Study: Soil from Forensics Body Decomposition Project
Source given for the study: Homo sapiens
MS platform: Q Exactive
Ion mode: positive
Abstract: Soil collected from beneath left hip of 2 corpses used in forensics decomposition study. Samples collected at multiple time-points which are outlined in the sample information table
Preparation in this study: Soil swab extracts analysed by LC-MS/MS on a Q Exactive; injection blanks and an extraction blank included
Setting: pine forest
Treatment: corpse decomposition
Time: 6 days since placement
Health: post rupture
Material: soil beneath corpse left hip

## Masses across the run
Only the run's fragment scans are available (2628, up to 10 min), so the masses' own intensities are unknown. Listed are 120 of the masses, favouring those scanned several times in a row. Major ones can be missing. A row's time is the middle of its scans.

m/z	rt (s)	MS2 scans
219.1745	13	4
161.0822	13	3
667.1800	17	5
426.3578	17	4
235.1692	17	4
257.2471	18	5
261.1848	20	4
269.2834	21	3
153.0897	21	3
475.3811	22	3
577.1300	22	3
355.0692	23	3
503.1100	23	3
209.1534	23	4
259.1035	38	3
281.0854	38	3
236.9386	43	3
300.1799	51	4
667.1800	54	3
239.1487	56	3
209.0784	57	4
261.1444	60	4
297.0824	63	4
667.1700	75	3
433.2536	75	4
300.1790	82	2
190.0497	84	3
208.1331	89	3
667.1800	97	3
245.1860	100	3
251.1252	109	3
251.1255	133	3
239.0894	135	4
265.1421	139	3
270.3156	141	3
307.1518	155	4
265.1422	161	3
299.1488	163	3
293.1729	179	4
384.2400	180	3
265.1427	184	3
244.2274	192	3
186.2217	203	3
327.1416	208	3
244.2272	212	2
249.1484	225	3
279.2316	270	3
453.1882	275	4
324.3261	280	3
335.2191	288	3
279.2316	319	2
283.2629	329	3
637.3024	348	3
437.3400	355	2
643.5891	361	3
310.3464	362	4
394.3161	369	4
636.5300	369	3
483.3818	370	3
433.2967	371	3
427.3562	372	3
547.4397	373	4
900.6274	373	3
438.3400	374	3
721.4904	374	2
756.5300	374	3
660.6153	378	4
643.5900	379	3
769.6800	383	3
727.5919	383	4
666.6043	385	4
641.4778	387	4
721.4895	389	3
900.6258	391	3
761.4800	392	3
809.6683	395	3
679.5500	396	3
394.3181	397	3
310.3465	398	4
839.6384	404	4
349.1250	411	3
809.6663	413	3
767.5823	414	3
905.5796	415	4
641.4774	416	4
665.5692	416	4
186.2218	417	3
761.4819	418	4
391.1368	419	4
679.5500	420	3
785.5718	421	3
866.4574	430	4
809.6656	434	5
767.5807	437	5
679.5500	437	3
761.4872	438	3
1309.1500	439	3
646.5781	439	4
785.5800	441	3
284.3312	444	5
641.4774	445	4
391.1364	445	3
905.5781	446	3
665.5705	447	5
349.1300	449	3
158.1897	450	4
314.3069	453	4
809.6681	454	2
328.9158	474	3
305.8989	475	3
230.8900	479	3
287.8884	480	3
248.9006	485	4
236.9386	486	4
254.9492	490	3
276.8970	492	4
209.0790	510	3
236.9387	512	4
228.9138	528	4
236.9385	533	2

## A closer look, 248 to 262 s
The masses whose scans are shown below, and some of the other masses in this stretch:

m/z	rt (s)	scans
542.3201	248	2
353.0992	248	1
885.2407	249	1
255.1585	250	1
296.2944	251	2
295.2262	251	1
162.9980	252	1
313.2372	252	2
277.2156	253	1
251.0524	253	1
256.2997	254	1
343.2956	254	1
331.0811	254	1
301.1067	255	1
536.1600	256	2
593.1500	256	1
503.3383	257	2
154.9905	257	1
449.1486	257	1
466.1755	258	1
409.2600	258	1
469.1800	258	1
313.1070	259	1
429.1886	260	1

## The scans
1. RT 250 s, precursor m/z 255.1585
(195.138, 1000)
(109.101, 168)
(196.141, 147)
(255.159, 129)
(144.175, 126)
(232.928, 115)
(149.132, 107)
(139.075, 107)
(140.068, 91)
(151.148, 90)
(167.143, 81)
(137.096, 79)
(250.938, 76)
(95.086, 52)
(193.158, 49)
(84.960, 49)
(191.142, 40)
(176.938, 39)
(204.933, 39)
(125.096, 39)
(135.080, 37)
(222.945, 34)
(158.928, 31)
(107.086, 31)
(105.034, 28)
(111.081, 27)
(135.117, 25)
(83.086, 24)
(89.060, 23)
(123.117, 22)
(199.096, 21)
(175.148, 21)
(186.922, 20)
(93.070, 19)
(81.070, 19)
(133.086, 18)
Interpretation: Ion C14H23O4+, likely [M+H]+ of C14H22O4; structure open.
Fragment ions: m/z 95.086 C7H11+; m/z 109.101 C8H13+; m/z 137.096 C9H13O+; m/z 139.075 C8H11O2+; m/z 149.132 C11H17+; m/z 151.148 C11H19+; m/z 167.143 C11H19O+ (loss of C3H4O3); m/z 191.142 C13H19O+ (loss of CH2O2 + H2O); m/z 193.158 C13H21O+ (loss of CH2O3); m/z 195.138 C12H19O2+ (loss of C2H4O2); m/z 255.159 C14H23O4+ precursor

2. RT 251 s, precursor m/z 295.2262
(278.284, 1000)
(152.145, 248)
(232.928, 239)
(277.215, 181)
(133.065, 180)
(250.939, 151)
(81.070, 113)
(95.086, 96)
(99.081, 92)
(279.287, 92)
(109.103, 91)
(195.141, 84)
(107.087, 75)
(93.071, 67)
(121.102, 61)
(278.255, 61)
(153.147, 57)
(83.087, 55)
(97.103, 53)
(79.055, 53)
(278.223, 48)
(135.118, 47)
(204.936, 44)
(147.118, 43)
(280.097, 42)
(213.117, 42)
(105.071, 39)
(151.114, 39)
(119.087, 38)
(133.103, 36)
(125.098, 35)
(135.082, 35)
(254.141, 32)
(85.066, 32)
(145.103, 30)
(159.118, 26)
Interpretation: Tentative composition C18H31O3+. This scan alone may not settle the call. Some main peaks are unassigned, so the spectrum may be mixed.

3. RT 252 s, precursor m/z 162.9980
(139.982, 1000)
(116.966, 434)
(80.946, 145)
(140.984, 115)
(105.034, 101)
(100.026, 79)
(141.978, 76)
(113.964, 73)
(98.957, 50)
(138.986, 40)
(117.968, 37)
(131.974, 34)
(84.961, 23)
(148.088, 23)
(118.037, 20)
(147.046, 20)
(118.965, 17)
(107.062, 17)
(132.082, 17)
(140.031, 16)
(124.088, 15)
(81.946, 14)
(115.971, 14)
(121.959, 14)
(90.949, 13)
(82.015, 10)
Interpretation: Reads as inorganic or metal-containing ion.

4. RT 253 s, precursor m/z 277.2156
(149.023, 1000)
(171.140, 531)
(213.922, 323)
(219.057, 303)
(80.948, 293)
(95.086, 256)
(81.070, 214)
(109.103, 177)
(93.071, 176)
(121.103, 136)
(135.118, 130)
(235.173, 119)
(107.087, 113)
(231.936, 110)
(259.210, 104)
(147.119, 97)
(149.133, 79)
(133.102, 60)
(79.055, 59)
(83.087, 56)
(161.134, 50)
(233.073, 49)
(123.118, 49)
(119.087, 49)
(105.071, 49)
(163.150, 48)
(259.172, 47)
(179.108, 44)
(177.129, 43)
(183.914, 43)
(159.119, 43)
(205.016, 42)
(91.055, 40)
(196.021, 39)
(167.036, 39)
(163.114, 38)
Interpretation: The ion is C18H29O2+. This scan alone may not settle the call. Some main peaks are unassigned, so the spectrum may be mixed.

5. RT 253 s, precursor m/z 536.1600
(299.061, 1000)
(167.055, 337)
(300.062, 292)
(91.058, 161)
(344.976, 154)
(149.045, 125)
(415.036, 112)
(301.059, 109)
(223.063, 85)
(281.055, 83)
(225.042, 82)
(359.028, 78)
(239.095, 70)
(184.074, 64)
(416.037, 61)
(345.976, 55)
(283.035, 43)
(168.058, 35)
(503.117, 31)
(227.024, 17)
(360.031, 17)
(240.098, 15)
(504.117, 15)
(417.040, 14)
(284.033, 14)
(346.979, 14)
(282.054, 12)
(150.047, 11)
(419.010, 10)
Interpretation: Reads as siloxane background ion.

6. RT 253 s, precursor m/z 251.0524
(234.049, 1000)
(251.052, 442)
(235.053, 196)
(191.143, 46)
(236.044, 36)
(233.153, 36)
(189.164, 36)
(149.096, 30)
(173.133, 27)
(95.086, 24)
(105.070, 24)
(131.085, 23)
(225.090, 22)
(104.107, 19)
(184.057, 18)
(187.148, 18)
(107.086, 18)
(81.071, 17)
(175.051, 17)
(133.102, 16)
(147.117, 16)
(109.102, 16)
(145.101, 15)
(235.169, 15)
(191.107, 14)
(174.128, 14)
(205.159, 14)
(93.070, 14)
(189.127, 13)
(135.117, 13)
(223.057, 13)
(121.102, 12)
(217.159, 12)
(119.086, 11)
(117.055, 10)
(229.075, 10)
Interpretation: Tentative composition C10H12NaO6+.
Fragment ions: m/z 234.049 C10H11NaO5+•; m/z 251.052 C10H12NaO6+ precursor

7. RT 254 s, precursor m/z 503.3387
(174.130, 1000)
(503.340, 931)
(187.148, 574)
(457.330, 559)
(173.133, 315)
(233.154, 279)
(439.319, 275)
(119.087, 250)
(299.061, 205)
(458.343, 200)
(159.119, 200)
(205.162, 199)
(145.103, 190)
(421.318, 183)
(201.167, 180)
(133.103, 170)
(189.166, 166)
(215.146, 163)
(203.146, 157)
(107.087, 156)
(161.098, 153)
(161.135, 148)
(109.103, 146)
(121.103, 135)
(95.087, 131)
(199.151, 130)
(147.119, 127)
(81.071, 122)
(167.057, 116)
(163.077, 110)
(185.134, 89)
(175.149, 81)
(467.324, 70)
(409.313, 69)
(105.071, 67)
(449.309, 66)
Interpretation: Tentative composition C30H47O6+. This ion alone may not settle the call.

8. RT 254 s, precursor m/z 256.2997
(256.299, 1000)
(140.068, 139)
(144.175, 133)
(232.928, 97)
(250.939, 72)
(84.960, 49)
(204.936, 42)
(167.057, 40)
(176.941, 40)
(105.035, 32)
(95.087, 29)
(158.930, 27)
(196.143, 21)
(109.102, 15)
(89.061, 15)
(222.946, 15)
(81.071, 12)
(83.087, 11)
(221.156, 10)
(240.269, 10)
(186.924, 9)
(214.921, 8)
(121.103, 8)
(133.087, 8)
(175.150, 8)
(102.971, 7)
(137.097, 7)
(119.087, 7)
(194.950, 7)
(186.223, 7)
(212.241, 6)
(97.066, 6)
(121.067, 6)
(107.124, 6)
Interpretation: The ion is C17H38N+. This scan alone may not settle the call.

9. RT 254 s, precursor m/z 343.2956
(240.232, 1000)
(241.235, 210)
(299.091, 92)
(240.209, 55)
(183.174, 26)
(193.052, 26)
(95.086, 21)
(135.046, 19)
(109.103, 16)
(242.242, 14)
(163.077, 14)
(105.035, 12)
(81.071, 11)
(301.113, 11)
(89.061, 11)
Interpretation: The ion is C19H39N2O3+. Likely class: Carboxylic acids and derivatives.
Fragment ions: m/z 240.232 C15H30NO+

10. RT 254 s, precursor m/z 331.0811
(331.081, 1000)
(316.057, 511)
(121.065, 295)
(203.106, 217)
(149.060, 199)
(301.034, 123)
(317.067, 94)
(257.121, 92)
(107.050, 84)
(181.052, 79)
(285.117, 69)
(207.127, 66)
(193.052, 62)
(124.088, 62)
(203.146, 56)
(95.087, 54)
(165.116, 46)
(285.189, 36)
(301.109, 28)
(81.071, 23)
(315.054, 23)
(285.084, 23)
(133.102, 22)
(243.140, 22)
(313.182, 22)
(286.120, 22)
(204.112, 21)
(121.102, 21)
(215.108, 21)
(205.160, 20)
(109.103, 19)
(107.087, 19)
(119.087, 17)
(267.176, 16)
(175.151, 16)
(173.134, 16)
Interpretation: The ion is C17H15O7+. Likely class: Flavonoids.
Fragment ions: m/z 81.071 C6H9+; m/z 107.050 C7H7O+; m/z 121.065 C8H9O+; m/z 149.060 C9H9O2+; m/z 301.034 C15H9O7+ (loss of C2H6); m/z 316.057 C16H12O7+•; m/z 317.067 C16H13O7+ (loss of CH2); m/z 331.081 C17H15O7+ precursor

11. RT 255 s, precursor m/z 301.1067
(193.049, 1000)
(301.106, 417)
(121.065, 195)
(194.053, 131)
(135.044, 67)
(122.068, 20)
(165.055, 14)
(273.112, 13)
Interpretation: The ion is C17H17O5+.
Fragment ions: m/z 121.065 C8H9O+; m/z 135.044 C8H7O2+; m/z 193.049 C10H9O4+; m/z 301.106 C17H17O5+ precursor

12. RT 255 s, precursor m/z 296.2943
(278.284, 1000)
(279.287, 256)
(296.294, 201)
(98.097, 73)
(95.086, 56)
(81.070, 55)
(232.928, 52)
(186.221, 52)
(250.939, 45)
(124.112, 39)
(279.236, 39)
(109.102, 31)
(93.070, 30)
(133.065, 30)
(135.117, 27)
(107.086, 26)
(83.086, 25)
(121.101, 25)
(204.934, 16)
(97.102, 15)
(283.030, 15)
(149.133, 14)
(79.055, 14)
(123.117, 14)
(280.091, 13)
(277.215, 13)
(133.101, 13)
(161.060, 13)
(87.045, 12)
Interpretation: Ion C19H38NO+, likely [M+H]+ of C19H37NO; structure open.
Fragment ions: m/z 81.070 C6H9+; m/z 95.086 C7H11+; m/z 98.097 C6H12N+; m/z 186.221 C12H28N+; m/z 278.284 C19H36N+ (loss of H2O); m/z 296.294 C19H38NO+ precursor
Possible structures for C19H37NO [M+H]+ (probability): 1-(1-aminocyclohexyl)tridecan-1-one, CCCCCCCCCCCCC(=O)C1(N)CCCCC1: 15%; 1-(azepan-2-yl)tridecan-1-one, CCCCCCCCCCCCC(=O)C1CCCCCN1: 4%; something else: 81%

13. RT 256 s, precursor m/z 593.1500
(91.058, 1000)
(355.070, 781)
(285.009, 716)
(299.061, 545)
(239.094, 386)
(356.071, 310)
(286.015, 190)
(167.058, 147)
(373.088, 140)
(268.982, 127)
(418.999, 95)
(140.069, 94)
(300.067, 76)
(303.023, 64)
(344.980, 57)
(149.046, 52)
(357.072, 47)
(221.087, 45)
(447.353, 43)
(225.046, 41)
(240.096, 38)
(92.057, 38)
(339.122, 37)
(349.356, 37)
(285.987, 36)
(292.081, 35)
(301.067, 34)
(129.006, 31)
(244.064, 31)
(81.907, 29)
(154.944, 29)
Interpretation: Reads as siloxane background ion.

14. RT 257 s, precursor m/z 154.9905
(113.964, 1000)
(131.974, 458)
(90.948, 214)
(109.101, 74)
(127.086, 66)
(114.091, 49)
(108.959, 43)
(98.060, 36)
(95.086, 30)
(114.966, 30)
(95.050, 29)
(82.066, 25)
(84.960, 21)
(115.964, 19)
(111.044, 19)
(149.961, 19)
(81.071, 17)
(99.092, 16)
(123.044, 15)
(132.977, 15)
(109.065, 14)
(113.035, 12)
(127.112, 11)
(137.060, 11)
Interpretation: Reads as inorganic or metal-containing ion.

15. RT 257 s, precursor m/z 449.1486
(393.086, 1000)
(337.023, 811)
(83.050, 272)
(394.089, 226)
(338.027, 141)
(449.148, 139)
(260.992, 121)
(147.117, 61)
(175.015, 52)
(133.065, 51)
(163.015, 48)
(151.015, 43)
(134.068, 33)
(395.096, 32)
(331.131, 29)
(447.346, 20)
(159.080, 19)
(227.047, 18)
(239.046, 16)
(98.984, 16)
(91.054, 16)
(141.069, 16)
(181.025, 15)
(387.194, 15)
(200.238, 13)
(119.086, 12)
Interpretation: Tentatively CC(C)(C)c1ccc(OP2(=O)OCC3(COP(=O)(O)OC3)CO2)c(C(C)(C)C)c1 (C19H30O8P2, [M+H]+).
Fragment ions: m/z 83.050 C5H7O+; m/z 133.065 C9H9O+; m/z 147.117 C11H15+; m/z 151.015 C4H8O4P+; m/z 163.015 C5H8O4P+; m/z 175.015 C6H8O4P+; m/z 260.992 C5H11O8P2+; m/z 337.023 C11H15O8P2+; m/z 393.086 C15H23O8P2+ (loss of C4H8); m/z 449.148 C19H31O8P2+ precursor
Possible structures for C19H30O8P2 [M+H]+ (probability): CC(C)(C)c1ccc(OP2(=O)OCC3(COP(=O)(O)OC3)CO2)c(C(C)(C)C)c1: 55%; something else: 45%

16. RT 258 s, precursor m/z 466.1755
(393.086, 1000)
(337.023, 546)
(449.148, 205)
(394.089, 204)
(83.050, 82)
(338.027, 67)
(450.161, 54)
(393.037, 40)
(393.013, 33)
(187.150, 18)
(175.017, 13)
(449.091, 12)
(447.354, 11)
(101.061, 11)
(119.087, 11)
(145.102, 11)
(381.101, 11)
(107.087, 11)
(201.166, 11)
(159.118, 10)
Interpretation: Elutes with scan 15, and together they fit one molecule, C19H30O8P2, as [M+H]+ there and [M+NH4]+ here. So this ion is probably C19H34NO8P2+.
Fragment ions: m/z 83.050 C5H7O+; m/z 337.023 C11H15O8P2+; m/z 393.086 C15H23O8P2+ (loss of C4H11N); m/z 449.148 C19H31O8P2+ (loss of NH3)

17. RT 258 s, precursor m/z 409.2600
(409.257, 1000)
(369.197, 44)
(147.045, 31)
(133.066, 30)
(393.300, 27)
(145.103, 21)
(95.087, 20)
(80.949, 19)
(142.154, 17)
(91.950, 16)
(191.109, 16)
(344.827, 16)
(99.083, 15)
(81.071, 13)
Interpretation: Tentative composition C23H37O6+. This scan alone may not settle the call.

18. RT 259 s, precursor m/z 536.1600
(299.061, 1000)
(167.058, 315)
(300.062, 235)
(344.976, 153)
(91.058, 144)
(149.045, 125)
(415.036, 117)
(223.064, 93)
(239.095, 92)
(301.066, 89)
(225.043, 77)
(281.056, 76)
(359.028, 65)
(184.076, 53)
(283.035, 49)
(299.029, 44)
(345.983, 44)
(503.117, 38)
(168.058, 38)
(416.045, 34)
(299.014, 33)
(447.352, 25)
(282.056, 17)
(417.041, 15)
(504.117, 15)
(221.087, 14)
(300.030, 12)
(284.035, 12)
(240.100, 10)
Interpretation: Reads as siloxane background ion.

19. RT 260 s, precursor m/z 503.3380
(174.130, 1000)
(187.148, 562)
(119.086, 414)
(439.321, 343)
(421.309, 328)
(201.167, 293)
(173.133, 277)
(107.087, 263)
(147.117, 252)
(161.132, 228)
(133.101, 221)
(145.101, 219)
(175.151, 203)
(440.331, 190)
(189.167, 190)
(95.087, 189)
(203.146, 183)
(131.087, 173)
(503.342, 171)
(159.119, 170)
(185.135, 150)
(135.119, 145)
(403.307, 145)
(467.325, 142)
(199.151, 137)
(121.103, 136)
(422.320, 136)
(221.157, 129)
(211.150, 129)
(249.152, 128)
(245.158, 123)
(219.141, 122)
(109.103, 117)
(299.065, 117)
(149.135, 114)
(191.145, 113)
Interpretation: Ion C30H47O6+, likely [M+H]+ of C30H46O6; structure open.

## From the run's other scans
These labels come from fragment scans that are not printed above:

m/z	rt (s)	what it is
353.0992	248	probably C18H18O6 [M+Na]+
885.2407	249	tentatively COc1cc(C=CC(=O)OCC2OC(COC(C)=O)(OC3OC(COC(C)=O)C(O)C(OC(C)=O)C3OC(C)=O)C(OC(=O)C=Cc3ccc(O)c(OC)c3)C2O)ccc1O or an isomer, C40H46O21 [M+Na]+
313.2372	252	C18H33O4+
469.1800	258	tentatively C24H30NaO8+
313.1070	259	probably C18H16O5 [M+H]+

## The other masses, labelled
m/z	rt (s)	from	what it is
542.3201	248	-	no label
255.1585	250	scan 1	probably C14H22O4 [M+H]+
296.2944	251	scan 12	probably C19H37NO [M+H]+
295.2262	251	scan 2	tentatively C18H31O3+ (the spectrum may be mixed)
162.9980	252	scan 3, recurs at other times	probably an inorganic or metal-containing ion (perhaps background, or a peak's tail)
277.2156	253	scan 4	probably C18H29O2+ (the spectrum may be mixed)
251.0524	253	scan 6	tentatively C10H12NaO6+
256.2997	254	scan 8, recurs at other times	probably C17H38N+ (perhaps background, or a peak's tail)
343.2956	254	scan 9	C19H39N2O3+
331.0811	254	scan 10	C17H15O7+
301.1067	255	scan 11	C17H17O5+
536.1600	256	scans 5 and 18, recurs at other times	probably a siloxane background ion (perhaps background, or a peak's tail)
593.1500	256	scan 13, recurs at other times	probably a siloxane background ion (perhaps background, or a peak's tail)
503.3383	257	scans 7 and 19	probably C30H46O6 [M+H]+
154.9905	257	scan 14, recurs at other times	probably an inorganic or metal-containing ion (perhaps background, or a peak's tail)
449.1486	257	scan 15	tentatively CC(C)(C)c1ccc(OP2(=O)OCC3(COP(=O)(O)OC3)CO2)c(C(C)(C)C)c1, C19H30O8P2 [M+H]+, usually a lab contaminant
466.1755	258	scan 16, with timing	probably [M+NH4]+ of the molecule that gives 449.1486 (C19H30O8P2), usually a lab contaminant
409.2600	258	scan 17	tentatively C23H37O6+
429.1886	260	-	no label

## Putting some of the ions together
- At 257 s, 2 masses probably come from one molecule, tentatively CC(C)(C)c1ccc(OP2(=O)OCC3(COP(=O)(O)OC3)CO2)c(C(C)(C)C)c1 (C19H30O8P2), usually a lab contaminant: 449.1486 [M+H]+ and 466.1755 [M+NH4]+.